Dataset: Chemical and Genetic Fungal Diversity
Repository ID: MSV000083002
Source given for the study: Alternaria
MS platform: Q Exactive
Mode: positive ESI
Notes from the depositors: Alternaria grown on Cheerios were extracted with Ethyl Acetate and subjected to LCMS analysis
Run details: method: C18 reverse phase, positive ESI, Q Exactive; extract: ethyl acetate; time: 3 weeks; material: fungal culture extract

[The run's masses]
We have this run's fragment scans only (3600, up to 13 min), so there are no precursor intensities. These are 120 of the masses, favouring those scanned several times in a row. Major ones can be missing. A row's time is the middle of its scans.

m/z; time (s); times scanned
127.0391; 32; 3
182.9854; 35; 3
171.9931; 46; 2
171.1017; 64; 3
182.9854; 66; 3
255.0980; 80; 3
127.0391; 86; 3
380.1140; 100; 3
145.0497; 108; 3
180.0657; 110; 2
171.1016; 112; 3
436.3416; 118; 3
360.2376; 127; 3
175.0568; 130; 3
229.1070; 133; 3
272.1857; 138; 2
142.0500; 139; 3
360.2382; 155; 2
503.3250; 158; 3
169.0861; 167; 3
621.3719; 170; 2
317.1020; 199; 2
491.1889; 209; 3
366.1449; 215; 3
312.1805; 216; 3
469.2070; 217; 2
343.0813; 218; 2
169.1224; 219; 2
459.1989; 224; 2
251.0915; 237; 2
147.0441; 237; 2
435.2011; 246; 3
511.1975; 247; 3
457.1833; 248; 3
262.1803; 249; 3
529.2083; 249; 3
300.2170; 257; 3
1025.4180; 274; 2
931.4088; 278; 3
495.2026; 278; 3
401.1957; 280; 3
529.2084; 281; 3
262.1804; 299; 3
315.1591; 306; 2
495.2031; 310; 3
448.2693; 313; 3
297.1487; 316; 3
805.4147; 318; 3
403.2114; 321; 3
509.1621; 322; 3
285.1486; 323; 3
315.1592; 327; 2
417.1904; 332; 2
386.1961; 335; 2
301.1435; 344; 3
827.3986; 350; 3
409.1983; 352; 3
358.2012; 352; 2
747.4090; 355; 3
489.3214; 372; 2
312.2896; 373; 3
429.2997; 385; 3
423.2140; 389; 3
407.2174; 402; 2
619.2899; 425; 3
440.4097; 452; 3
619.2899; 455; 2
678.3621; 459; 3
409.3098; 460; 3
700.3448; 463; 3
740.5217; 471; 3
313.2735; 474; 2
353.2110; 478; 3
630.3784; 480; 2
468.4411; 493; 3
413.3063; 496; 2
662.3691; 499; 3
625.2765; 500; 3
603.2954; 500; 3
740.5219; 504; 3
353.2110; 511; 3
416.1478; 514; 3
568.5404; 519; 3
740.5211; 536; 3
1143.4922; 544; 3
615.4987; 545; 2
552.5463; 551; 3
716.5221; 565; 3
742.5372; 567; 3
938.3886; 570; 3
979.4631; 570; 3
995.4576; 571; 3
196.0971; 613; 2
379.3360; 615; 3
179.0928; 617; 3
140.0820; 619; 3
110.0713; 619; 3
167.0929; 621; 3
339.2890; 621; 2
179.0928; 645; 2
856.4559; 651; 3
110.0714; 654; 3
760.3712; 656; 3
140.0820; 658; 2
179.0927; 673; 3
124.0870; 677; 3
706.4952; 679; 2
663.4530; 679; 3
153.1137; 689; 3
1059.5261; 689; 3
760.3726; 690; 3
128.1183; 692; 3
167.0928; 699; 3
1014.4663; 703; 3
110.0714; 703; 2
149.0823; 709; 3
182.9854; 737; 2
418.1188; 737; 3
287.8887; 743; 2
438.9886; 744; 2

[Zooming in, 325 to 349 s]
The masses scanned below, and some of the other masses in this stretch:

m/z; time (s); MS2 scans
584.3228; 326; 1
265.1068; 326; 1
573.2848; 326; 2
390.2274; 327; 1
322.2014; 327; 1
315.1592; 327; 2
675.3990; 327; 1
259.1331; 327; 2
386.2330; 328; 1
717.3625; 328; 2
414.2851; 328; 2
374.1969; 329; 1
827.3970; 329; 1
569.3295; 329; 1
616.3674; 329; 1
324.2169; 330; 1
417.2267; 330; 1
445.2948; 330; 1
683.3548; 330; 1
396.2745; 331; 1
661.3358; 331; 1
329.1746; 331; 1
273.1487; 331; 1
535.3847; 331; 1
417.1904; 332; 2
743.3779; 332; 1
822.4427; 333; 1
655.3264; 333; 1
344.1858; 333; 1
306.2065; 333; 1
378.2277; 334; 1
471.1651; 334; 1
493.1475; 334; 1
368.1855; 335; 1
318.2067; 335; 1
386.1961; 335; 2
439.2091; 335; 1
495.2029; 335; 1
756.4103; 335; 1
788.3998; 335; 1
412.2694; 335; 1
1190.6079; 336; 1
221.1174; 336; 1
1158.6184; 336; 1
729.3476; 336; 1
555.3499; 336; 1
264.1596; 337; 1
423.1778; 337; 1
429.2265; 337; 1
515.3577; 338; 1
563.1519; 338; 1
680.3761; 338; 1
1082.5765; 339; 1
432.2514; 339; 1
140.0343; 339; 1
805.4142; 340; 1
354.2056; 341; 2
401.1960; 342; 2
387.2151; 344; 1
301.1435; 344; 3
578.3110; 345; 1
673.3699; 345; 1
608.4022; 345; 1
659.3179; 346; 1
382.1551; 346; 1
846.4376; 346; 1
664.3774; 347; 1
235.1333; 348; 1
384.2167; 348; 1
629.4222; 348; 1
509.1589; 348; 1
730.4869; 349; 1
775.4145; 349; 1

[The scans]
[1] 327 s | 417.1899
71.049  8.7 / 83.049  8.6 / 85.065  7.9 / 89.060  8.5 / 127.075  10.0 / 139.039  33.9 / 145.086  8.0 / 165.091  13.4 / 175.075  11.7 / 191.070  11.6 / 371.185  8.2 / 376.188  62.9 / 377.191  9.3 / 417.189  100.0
Best ion formula, uncertain: C23H29O7+.
Assigned peaks: 71.049 C4H7O+ | 83.049 C5H7O+ | 85.065 C5H9O+ | 89.060 C4H9O2+ | 127.075 C7H11O2+ | 139.039 C7H7O3+ | 145.086 C7H13O3+ | 165.091 C10H13O2+ | 175.075 C11H11O2+ | 191.070 C11H11O3+ | 371.185 C22H27O5+ loss of CH2O2 | 376.188 C21H28O6+• | 417.189 C23H29O7+ (precursor)

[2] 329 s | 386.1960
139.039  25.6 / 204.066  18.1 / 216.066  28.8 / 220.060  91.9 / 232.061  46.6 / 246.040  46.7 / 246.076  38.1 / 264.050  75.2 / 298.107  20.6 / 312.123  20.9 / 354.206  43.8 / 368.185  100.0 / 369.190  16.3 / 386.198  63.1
C22H28NO5+; most likely C22H27NO5 as [M+H]+. No structure assigned.
Structure candidates for C22H27NO5 [M+H]+, most likely first: CC=C(C)CC(C)CC(C)C(=O)c1c(O)c(-c2ccc(O)cc2)cn(O)c1=O (in silico): 0.10 | none of these: 0.90
Assigned peaks: 139.039 C7H7O3+ | 204.066 C11H10NO3+ loss of C11H18O2 | 216.066 C12H10NO3+ loss of C10H18O2 | 220.060 C11H10NO4+ loss of C11H18O | 232.061 C12H10NO4+ loss of C10H18O | 246.040 C12H8NO5+ loss of C10H20 | 246.076 C13H12NO4+ loss of C9H16O | 298.107 C17H16NO4+ loss of C5H12O | 312.123 C18H18NO4+ loss of C4H10O | 368.185 C22H26NO4+ loss of H2O | 386.198 C22H28NO5+ (precursor)

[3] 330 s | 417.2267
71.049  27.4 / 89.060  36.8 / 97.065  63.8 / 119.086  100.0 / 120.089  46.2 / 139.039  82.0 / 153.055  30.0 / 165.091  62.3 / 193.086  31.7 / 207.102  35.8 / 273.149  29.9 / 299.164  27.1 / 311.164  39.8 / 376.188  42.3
[M+H]+ of C24H32O6; a weak lead is Citreoviridin D, COc1c(C)c(C=CC=CC=CC(C)=CC2(C)OC(C)C(C)(O)C2O)oc(=O)c1C or something close to it.
Structure candidates for C24H32O6 [M+H]+, most likely first: Citreoviridin D, COc1c(C)c(C=CC=CC=CC(C)=CC2(C)OC(C)C(C)(O)C2O)oc(=O)c1C: 0.18 | Verrucosidin, COc1c(C)c(C2(C)OC2C(C)=CC(C)=CC2(C)OC(C)C3(C)OC23)oc(=O)c1C: 0.06 | none of these: 0.76
Assigned peaks: 71.049 C4H7O+ | 97.065 C6H9O+ | 119.086 C9H11+ | 139.039 C7H7O3+ | 153.055 C8H9O3+ | 165.091 C10H13O2+ | 193.086 C11H13O3+ | 207.102 C12H15O3+ | 273.149 C17H21O3+ loss of C7H12O3 | 299.164 C19H23O3+ loss of C5H10O3 | 311.164 C20H23O3+ loss of C4H10O3 | 376.188 C21H28O6+•

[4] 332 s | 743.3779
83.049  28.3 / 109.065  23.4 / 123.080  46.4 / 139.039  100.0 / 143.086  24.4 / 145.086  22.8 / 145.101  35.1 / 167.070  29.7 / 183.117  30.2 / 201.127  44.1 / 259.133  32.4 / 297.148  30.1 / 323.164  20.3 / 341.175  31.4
Best ion formula, uncertain: C42H56NaO10+. This scan alone may not settle the call.
Assigned peaks: 83.049 C5H7O+ | 109.065 C7H9O+ | 123.080 C8H11O+ | 139.039 C7H7O3+ | 143.086 C11H11+ | 145.086 C7H13O3+ | 145.101 C11H13+ | 167.070 C9H11O3+ | 183.117 C14H15+ | 201.127 C14H17O+ | 259.133 C16H19O3+ | 297.148 C19H21O3+ | 323.164 C21H23O3+ | 341.175 C21H25O4+

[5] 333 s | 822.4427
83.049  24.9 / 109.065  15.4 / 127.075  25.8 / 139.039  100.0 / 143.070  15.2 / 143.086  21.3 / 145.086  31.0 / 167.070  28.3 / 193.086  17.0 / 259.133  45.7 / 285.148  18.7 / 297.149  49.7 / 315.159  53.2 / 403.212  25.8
Likely Citreoviridin, COc1cc(=O)oc(C=CC=CC=CC(C)=CC2(C)OC(C)C(C)(O)C2O)c1C or a close isomer (C23H30O6, [2M+NH4]+). Another ion of the same compound would help confirm this.
Assigned peaks: 83.049 C5H7O+ | 109.065 C7H9O+ | 127.075 C7H11O2+ | 139.039 C7H7O3+ | 143.070 C7H11O3+ | 143.086 C11H11+ | 145.086 C7H13O3+ | 167.070 C9H11O3+ | 193.086 C11H13O3+ | 259.133 C16H19O3+ | 285.148 C18H21O3+ | 297.149 C19H21O3+ | 315.159 C19H23O4+ | 403.212 C23H31O6+

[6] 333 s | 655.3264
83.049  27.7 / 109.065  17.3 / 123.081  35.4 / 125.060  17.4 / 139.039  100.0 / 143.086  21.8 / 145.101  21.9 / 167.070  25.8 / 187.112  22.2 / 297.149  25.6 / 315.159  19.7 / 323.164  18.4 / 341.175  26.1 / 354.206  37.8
Small ions: 145.101 C11H13+, 143.086 C11H11+, 139.039 C7H7O3+, 125.060 C7H9O2+, 123.081 C8H11O+, 109.065 C7H9O+, 83.049 C5H7O+. Formula: undetermined. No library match.

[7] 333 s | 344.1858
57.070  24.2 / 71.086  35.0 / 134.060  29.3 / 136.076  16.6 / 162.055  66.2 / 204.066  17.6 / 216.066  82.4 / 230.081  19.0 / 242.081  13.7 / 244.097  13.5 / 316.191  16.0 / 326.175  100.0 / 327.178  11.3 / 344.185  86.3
Composition C20H26NO4+; not identified further.
Assigned peaks: 57.070 C4H9+ | 71.086 C5H11+ | 134.060 C8H8NO+ | 136.076 C8H10NO+ | 162.055 C9H8NO2+ loss of C11H18O2 | 204.066 C11H10NO3+ loss of C9H16O | 216.066 C12H10NO3+ loss of C8H16O | 230.081 C13H12NO3+ loss of C7H14O | 242.081 C14H12NO3+ loss of C6H14O | 244.097 C14H14NO3+ loss of C6H12O | 316.191 C19H26NO3+ loss of CO | 326.175 C20H24NO3+ loss of H2O | 344.185 C20H26NO4+ (precursor)

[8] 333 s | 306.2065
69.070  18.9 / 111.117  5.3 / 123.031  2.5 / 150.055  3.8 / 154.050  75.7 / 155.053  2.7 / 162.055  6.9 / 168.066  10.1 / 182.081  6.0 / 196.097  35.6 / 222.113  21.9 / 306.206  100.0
C18H28NO3+; most likely C18H27NO3 as [M+H]+. No structure assigned.
Structure candidates for C18H27NO3 [M+H]+, most likely first: C=CC1(C)CC(C)CC(C)C1c1c(OC)ccn(OC)c1=O: 0.10 | CCC1Oc2ccn(OC)c(=O)c2C2C(C)CC(C)CC12C (in silico): 0.04 | CCCC1Oc2ccn(O)c(=O)c2C2C(C)CC(C)CC12C (in silico): 0.03 | none of these: 0.83
Assigned peaks: 69.070 C5H9+ | 111.117 C8H15+ loss of C10H13NO3 | 150.055 C8H8NO2+ loss of C10H20O | 154.050 C7H8NO3+ loss of C11H20 | 162.055 C9H8NO2+ loss of C9H20O | 168.066 C8H10NO3+ loss of C10H18 | 182.081 C9H12NO3+ loss of C9H16 | 196.097 C10H14NO3+ loss of C8H14 | 222.113 C12H16NO3+ loss of C6H12 | 306.206 C18H28NO3+ (precursor)

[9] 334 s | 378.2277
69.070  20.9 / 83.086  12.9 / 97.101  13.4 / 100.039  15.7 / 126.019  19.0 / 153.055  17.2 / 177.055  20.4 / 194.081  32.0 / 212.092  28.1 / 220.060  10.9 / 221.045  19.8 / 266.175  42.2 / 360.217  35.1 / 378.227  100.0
C21H32NO5+; most likely C21H31NO5 as [M+H]+. No structure assigned.
Assigned peaks: 69.070 C5H9+ | 83.086 C6H11+ | 97.101 C7H13+ | 100.039 C4H6NO2+ | 126.019 C5H4NO3+ | 153.055 C8H9O3+ | 177.055 C10H9O3+ | 194.081 C10H12NO3+ loss of C11H20O2 | 212.092 C10H14NO4+ loss of C11H18O | 220.060 C11H10NO4+ loss of C10H22O | 221.045 C11H9O5+ loss of C10H23N | 266.175 C15H24NO3+ loss of C6H8O2 | 360.217 C21H30NO4+ loss of H2O | 378.227 C21H32NO5+ (precursor)

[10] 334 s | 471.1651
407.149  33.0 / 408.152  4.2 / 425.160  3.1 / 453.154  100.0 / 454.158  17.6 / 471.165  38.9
Best ion formula, uncertain: C25H27O9+.
Assigned peaks: 407.149 C24H23O6+ loss of CH2O2 + H2O | 453.154 C25H25O8+ loss of H2O | 471.165 C25H27O9+ (precursor)

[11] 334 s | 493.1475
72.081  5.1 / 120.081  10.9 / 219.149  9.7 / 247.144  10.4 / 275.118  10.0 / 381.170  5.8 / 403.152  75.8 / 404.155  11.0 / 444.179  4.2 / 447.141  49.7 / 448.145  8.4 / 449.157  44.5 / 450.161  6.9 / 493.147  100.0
Mass differences fit CO2 to 449.157, CH2O2 to 447.141. Small ions: 120.081 C8H10N+, 72.081 C4H10N+. Formula: undetermined. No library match.

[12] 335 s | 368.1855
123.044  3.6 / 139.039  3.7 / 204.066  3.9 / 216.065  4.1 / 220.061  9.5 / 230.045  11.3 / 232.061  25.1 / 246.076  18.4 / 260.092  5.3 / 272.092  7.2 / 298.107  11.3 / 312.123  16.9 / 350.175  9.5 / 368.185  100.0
Appears at about the same time as scan 2, and together they fit one molecule, C22H27NO5, as [M+H]+ there and [M+H-H2O]+ here. That would make the ion C22H26NO4+.
Assigned peaks: 123.044 C7H7O2+ | 139.039 C7H7O3+ | 204.066 C11H10NO3+ loss of C11H16O | 216.065 C12H10NO3+ loss of C10H16O | 220.061 C11H10NO4+ loss of C11H16 | 230.045 C12H8NO4+ loss of C10H18 | 232.061 C12H10NO4+ loss of C10H16 | 246.076 C13H12NO4+ loss of C9H14 | 260.092 C14H14NO4+ loss of C8H12 | 272.092 C15H14NO4+ loss of C7H12 | 298.107 C17H16NO4+ loss of C5H10 | 312.123 C18H18NO4+ loss of C4H8 | 350.175 C22H24NO3+ loss of H2O | 368.185 C22H26NO4+ (precursor)

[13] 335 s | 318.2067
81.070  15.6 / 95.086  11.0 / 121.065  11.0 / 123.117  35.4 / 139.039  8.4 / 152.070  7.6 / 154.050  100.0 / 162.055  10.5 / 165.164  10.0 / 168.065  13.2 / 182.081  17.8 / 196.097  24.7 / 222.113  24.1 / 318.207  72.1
Composition C19H28NO3+; not identified further.
Assigned peaks: 81.070 C6H9+ | 95.086 C7H11+ | 121.065 C8H9O+ loss of C11H19NO2 | 123.117 C9H15+ loss of C10H13NO3 | 139.039 C7H7O3+ loss of C12H21N | 152.070 C8H10NO2+ loss of C11H18O | 154.050 C7H8NO3+ loss of C12H20 | 162.055 C9H8NO2+ loss of C10H20O | 165.164 C12H21+ loss of C7H7NO3 | 168.065 C8H10NO3+ loss of C11H18 | 182.081 C9H12NO3+ loss of C10H16 | 196.097 C10H14NO3+ loss of C9H14 | 222.113 C12H16NO3+ loss of C7H12 | 318.207 C19H28NO3+ (precursor)

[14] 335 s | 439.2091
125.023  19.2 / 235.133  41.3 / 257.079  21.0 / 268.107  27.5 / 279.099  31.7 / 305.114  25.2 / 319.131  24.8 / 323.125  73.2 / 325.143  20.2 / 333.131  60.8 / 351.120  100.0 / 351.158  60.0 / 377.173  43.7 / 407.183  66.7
Comes out with scan 3, and the two masses fit one molecule, C24H32O6, as [M+H]+ there and [M+Na]+ here. Without that clue: Mass differences fit CH4O to 407.183. Small ions: 125.023 C6H5O3+. Ranked ion formulas (unconfirmed): C19H36O9P+ 0.42; C24H32NaO6+ 0.13. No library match.

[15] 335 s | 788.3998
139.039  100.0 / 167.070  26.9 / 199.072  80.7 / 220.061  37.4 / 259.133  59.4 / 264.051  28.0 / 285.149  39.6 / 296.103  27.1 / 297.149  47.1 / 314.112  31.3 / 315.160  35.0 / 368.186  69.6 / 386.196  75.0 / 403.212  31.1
Small ions: 139.039 C7H7O3+. Formula: undetermined. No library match.

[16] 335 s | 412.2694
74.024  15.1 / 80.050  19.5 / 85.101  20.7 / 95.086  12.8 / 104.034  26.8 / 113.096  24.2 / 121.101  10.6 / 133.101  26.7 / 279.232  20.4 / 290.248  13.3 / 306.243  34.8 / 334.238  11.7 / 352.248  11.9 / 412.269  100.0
Composition C22H38NO6+; not identified further.
Assigned peaks: 74.024 C2H4NO2+ | 80.050 C5H6N+ | 85.101 C6H13+ | 95.086 C7H11+ | 104.034 C3H6NO3+ | 113.096 C7H13O+ | 121.101 C9H13+ | 133.101 C10H13+ | 279.232 C18H31O2+ loss of C4H7NO4 | 290.248 C19H32NO+ loss of C3H6O5 | 306.243 C19H32NO2+ loss of C3H6O4 | 334.238 C20H32NO3+ loss of C2H6O3 | 352.248 C20H34NO4+ loss of C2H4O2 | 412.269 C22H38NO6+ (precursor)

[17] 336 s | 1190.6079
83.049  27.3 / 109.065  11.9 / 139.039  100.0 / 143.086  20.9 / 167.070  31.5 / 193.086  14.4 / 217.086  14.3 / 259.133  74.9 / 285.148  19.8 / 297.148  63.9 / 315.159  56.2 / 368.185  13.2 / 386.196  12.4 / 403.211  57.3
Small ions: 143.086 C11H11+, 139.039 C7H7O3+, 109.065 C7H9O+, 83.049 C5H7O+. Formula: undetermined. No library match.

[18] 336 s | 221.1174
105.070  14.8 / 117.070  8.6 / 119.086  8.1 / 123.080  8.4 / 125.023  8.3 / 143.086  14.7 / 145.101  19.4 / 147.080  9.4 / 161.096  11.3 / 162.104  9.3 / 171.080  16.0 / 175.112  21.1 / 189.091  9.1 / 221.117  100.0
C13H17O3+; most likely C13H16O3 as [M+H]+. No structure assigned.
Assigned peaks: 105.070 C8H9+ loss of C5H8O3 | 117.070 C9H9+ loss of C4H8O3 | 119.086 C9H11+ loss of C4H6O3 | 123.080 C8H11O+ loss of C5H6O2 | 125.023 C6H5O3+ loss of C7H12 | 143.086 C11H11+ loss of C2H6O3 | 145.101 C11H13+ loss of C2H4O3 | 147.080 C10H11O+ loss of C3H6O2 | 161.096 C11H13O+ loss of C2H4O2 | 162.104 C11H14O+• | 171.080 C12H11O+ | 175.112 C12H15O+ loss of CH2O2 | 189.091 C12H13O2+ loss of CH4O | 221.117 C13H17O3+ (precursor)

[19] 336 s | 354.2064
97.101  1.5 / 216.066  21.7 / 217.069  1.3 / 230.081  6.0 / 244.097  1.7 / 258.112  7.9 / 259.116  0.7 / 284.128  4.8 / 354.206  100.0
[M+H]+ of C22H27NO3; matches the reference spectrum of CC1CC(C)C2c3c(c(-c4ccc(O)cc4)c[nH]c3=O)OC(C)C2(C)C1.
Assigned peaks: 216.066 C12H10NO3+ loss of C10H18 | 230.081 C13H12NO3+ loss of C9H16 | 244.097 C14H14NO3+ loss of C8H14 | 258.112 C15H16NO3+ loss of C7H12 | 284.128 C17H18NO3+ loss of C5H10 | 354.206 C22H28NO3+ (precursor)

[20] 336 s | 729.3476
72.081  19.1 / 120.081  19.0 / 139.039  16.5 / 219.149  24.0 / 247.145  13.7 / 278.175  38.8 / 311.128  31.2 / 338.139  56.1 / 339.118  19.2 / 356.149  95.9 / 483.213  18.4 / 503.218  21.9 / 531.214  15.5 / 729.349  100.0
Small ions: 139.039 C7H7O3+, 120.081 C8H10N+, 72.081 C4H10N+. Formula: undetermined. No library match.

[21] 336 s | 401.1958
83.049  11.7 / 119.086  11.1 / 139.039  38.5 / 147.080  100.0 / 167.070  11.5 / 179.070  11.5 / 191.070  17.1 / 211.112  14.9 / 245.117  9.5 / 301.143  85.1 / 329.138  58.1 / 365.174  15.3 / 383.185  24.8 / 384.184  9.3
Composition C23H29O6+; not identified further.
Assigned peaks: 83.049 C5H7O+ | 119.086 C9H11+ | 139.039 C7H7O3+ | 147.080 C10H11O+ | 167.070 C9H11O3+ | 179.070 C10H11O3+ | 191.070 C11H11O3+ | 211.112 C15H15O+ loss of C8H14O5 | 245.117 C15H17O3+ loss of C8H12O3 | 301.143 C18H21O4+ loss of C5H8O2 | 329.138 C19H21O5+ loss of C4H8O | 365.174 C23H25O4+ loss of 2 H2O | 383.185 C23H27O5+ loss of H2O

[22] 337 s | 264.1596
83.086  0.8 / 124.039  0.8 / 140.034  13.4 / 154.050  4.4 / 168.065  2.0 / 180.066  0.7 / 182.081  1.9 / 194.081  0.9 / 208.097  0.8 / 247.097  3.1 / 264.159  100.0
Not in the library, but it fragments like 2-hydroxy-6,6a,8,10-tetramethyl-6,7,8,9,10,10a-hexahydroisochromeno[4,3-c]pyridin-1-one (CC1CC(C)C2c3c(ccn(O)c3=O)OC(C)C2(C)C1) offset by -14.0157 = -CH2. Likely C15H21NO3, observed as [M+H]+. The link is tentative.
Assigned peaks: 124.039 C6H6NO2+ loss of C9H16O | 140.034 C6H6NO3+ loss of C9H16 | 154.050 C7H8NO3+ loss of C8H14 | 168.065 C8H10NO3+ loss of C7H12 | 180.066 C9H10NO3+ loss of C6H12 | 182.081 C9H12NO3+ loss of C6H10 | 194.081 C10H12NO3+ loss of C5H10 | 208.097 C11H14NO3+ loss of C4H8 | 264.159 C15H22NO3+ (precursor)

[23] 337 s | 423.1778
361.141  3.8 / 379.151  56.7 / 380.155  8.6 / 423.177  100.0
C23H28NaO6+; most likely C23H28O6 as [M+Na]+. No structure assigned.
Assigned peaks: 361.141 C21H22NaO4+ loss of C2H6O2 | 379.151 C21H24NaO5+ loss of C2H4O | 423.177 C23H28NaO6+ (precursor)

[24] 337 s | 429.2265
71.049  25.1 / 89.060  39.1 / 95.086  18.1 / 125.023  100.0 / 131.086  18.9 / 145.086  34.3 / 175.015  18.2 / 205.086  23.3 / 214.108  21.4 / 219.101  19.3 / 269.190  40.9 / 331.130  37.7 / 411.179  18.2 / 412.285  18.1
Best ion formula, uncertain: C25H33O6+.
Assigned peaks: 71.049 C4H7O+ | 95.086 C7H11+ | 125.023 C6H5O3+ | 131.086 C10H11+ | 145.086 C7H13O3+ | 205.086 C12H13O3+ | 219.101 C13H15O3+ | 269.190 C19H25O+ loss of C6H8O5

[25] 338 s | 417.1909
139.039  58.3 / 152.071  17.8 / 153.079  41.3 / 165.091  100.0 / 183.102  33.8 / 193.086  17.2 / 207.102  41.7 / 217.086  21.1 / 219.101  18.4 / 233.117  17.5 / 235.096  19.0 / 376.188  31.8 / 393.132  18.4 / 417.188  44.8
C23H29O7+; most likely C23H28O7 as [M+H]+. No structure assigned.
Structure candidates for C23H28O7 [M+H]+, most likely first: COc1cc(=O)oc(C=CC=CC=CC2(C)OC3(C)C(C)OC(C)(C2=O)C3O)c1C: 0.15 | none of these: 0.85
Assigned peaks: 139.039 C7H7O3+ | 165.091 C10H13O2+ | 183.102 C10H15O3+ | 193.086 C11H13O3+ | 207.102 C12H15O3+ | 217.086 C13H13O3+ | 219.101 C13H15O3+ loss of C10H14O4 | 233.117 C14H17O3+ loss of C9H12O4 | 235.096 C13H15O4+ loss of C10H14O3 | 376.188 C21H28O6+• | 417.188 C23H29O7+ (precursor)

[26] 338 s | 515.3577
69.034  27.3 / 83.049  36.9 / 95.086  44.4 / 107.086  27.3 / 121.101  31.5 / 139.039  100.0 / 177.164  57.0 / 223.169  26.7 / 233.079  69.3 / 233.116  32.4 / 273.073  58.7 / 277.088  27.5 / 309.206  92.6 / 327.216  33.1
Best ion formula, uncertain: C28H51O8+.
Assigned peaks: 69.034 C4H5O+ | 83.049 C5H7O+ | 95.086 C7H11+ | 107.086 C8H11+ | 121.101 C9H13+ | 139.039 C7H7O3+ | 177.164 C13H21+ | 223.169 C14H23O2+ | 309.206 C18H29O4+ | 327.216 C18H31O5+ loss of C10H20O3

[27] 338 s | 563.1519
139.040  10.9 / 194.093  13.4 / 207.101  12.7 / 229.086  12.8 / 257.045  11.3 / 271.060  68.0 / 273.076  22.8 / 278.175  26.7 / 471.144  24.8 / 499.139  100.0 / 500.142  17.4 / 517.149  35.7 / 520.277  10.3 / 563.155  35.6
Small ions: 139.040 C7H7O3+. Formula: undetermined. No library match.

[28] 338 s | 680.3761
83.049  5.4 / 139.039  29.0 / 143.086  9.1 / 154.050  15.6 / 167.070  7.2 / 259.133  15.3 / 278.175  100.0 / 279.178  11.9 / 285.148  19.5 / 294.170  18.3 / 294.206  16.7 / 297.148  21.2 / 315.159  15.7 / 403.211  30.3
Small ions: 154.050 C7H8NO3+, 143.086 C11H11+, 139.039 C7H7O3+, 83.049 C5H7O+. Ranked ion formulas (unconfirmed): C34H54N3O11+ 0.13. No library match.

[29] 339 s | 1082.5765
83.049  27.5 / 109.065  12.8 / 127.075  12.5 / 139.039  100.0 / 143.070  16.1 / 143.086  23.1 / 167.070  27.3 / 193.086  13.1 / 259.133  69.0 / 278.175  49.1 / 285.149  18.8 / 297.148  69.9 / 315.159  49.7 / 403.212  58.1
Small ions: 143.086 C11H11+, 143.070 C7H11O3+, 139.039 C7H7O3+, 127.075 C7H11O2+, 109.065 C7H9O+, 83.049 C5H7O+. Formula: undetermined. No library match.

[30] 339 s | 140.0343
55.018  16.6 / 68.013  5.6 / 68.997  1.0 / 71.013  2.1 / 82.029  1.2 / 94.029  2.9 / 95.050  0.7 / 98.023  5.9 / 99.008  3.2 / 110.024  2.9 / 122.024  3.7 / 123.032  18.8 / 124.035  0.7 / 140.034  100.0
Composition C6H6NO3+; not identified further.
Assigned peaks: 55.018 C3H3O+ loss of C3H3NO2 | 68.013 C3H2NO+ loss of C3H4O2 | 68.997 C3HO2+ loss of C3H5NO | 71.013 C3H3O2+ loss of C3H3NO | 82.029 C4H4NO+ loss of C2H2O2 | 94.029 C5H4NO+ loss of CH2O2 | 98.023 C4H4NO2+ loss of C2H2O | 99.008 C4H3O3+ loss of C2H3N | 110.024 C5H4NO2+ loss of CH2O | 122.024 C6H4NO2+ loss of H2O | 123.032 C6H5NO2+• | 140.034 C6H6NO3+ (precursor)

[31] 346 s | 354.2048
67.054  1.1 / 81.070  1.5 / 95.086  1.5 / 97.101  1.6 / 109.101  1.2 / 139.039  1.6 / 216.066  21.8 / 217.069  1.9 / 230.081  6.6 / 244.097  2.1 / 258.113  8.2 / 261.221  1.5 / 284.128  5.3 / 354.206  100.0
Composition C22H28NO3+; not identified further.
Assigned peaks: 67.054 C5H7+ | 81.070 C6H9+ | 95.086 C7H11+ | 97.101 C7H13+ | 109.101 C8H13+ | 139.039 C7H7O3+ | 216.066 C12H10NO3+ loss of C10H18 | 230.081 C13H12NO3+ loss of C9H16 | 244.097 C14H14NO3+ loss of C8H14 | 258.113 C15H16NO3+ loss of C7H12 | 284.128 C17H18NO3+ loss of C5H10 | 354.206 C22H28NO3+ (precursor)

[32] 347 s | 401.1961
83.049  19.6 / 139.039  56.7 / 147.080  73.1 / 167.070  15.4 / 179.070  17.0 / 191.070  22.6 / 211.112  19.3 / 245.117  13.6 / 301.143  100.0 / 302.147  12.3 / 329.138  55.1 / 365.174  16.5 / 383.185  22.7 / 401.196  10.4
Appears at about the same time as scan 23, and together they fit one molecule, C23H28O6, as [M+Na]+ there and [M+H]+ here. The ion is then C23H29O6+.
Assigned peaks: 83.049 C5H7O+ | 139.039 C7H7O3+ | 147.080 C10H11O+ | 167.070 C9H11O3+ | 179.070 C10H11O3+ | 191.070 C11H11O3+ | 211.112 C15H15O+ loss of C8H14O5 | 245.117 C15H17O3+ loss of C8H12O3 | 301.143 C18H21O4+ loss of C5H8O2 | 329.138 C19H21O5+ loss of C4H8O | 365.174 C23H25O4+ loss of 2 H2O | 383.185 C23H27O5+ loss of H2O | 401.196 C23H29O6+ (precursor)

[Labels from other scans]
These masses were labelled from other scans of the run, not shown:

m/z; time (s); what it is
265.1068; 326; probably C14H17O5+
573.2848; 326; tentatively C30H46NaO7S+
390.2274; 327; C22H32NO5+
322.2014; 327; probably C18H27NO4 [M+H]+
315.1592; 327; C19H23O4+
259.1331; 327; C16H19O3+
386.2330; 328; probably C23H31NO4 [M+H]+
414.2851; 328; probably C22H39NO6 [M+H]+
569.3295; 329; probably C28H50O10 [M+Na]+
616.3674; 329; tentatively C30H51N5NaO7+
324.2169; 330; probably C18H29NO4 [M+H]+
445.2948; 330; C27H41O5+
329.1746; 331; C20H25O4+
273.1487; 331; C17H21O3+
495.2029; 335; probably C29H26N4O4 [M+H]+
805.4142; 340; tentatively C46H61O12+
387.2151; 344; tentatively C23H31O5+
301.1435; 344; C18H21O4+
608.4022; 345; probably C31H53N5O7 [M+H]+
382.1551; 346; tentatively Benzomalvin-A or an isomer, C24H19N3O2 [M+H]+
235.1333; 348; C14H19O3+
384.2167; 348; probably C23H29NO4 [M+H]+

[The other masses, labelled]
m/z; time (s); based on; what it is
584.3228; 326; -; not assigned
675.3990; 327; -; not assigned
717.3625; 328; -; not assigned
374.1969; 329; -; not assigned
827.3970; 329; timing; probably [2M+Na]+ of the molecule that gives 822.4427 (likely Citreoviridin or an isomer)
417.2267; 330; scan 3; tentatively Citreoviridin D or an isomer, C24H32O6 [M+H]+
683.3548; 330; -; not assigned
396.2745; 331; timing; probably [M+H-H2O]+ of the molecule that gives 414.2851 (C22H39NO6)
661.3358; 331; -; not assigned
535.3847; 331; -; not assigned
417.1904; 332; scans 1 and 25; probably C23H28O7 [M+H]+
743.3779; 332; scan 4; tentatively C42H56NaO10+
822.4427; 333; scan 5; likely Citreoviridin or an isomer, C23H30O6 [2M+NH4]+
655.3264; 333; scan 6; not assigned
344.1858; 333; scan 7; C20H26NO4+
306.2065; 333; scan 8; probably C18H27NO3 [M+H]+
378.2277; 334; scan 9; probably C21H31NO5 [M+H]+
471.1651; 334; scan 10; tentatively C25H27O9+
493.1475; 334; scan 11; not assigned
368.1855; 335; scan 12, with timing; probably [M+H-H2O]+ of the molecule that gives 386.1961 (C22H27NO5)
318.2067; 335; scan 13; C19H28NO3+
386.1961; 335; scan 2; probably C22H27NO5 [M+H]+
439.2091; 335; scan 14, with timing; probably [M+Na]+ of the molecule that gives 417.2267 (tentatively Citreoviridin D or an isomer)
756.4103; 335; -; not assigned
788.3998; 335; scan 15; not assigned
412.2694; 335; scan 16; C22H38NO6+
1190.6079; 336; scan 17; not assigned
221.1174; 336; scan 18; probably C13H16O3 [M+H]+
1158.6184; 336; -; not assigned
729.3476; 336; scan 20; not assigned
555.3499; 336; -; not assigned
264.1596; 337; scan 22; probably C15H21NO3 [M+H]+
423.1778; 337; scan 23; probably C23H28O6 [M+Na]+
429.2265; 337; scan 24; tentatively C25H33O6+
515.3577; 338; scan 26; tentatively C28H51O8+
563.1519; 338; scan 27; not assigned
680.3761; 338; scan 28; not assigned
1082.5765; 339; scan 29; not assigned
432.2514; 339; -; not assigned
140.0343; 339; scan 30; C6H6NO3+
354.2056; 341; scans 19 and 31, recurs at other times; putatively CC1CC(C)C2c3c(c(-c4ccc(O)cc4)c[nH]c3=O)OC(C)C2(C)C1, C22H27NO3 [M+H]+ (perhaps background, or a peak's tail)
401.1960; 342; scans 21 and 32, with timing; probably [M+H]+ of the molecule that gives 423.1778 (C23H28O6)
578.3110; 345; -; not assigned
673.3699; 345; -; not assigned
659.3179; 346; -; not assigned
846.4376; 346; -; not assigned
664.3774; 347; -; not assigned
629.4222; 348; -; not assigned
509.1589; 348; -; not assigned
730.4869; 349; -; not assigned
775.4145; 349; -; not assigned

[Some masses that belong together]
- At 328 s, 2 masses probably come from one molecule, C22H39NO6: 414.2851 [M+H]+ and 396.2745 [M+H-H2O]+.
- At 330 s, 2 masses probably come from one molecule, tentatively Citreoviridin D or an isomer (C24H32O6): 417.2267 [M+H]+ and 439.2091 [M+Na]+.
- At 333 s, 2 masses probably come from one molecule, likely Citreoviridin or an isomer (C23H30O6): 822.4427 [2M+NH4]+ and 827.3970 [2M+Na]+.
- At 335 s, 2 masses probably come from one molecule, C22H27NO5: 386.1961 [M+H]+ and 368.1855 [M+H-H2O]+.
- At 337 s, 2 masses probably come from one molecule, C23H28O6: 423.1778 [M+Na]+ and 401.1960 [M+H]+.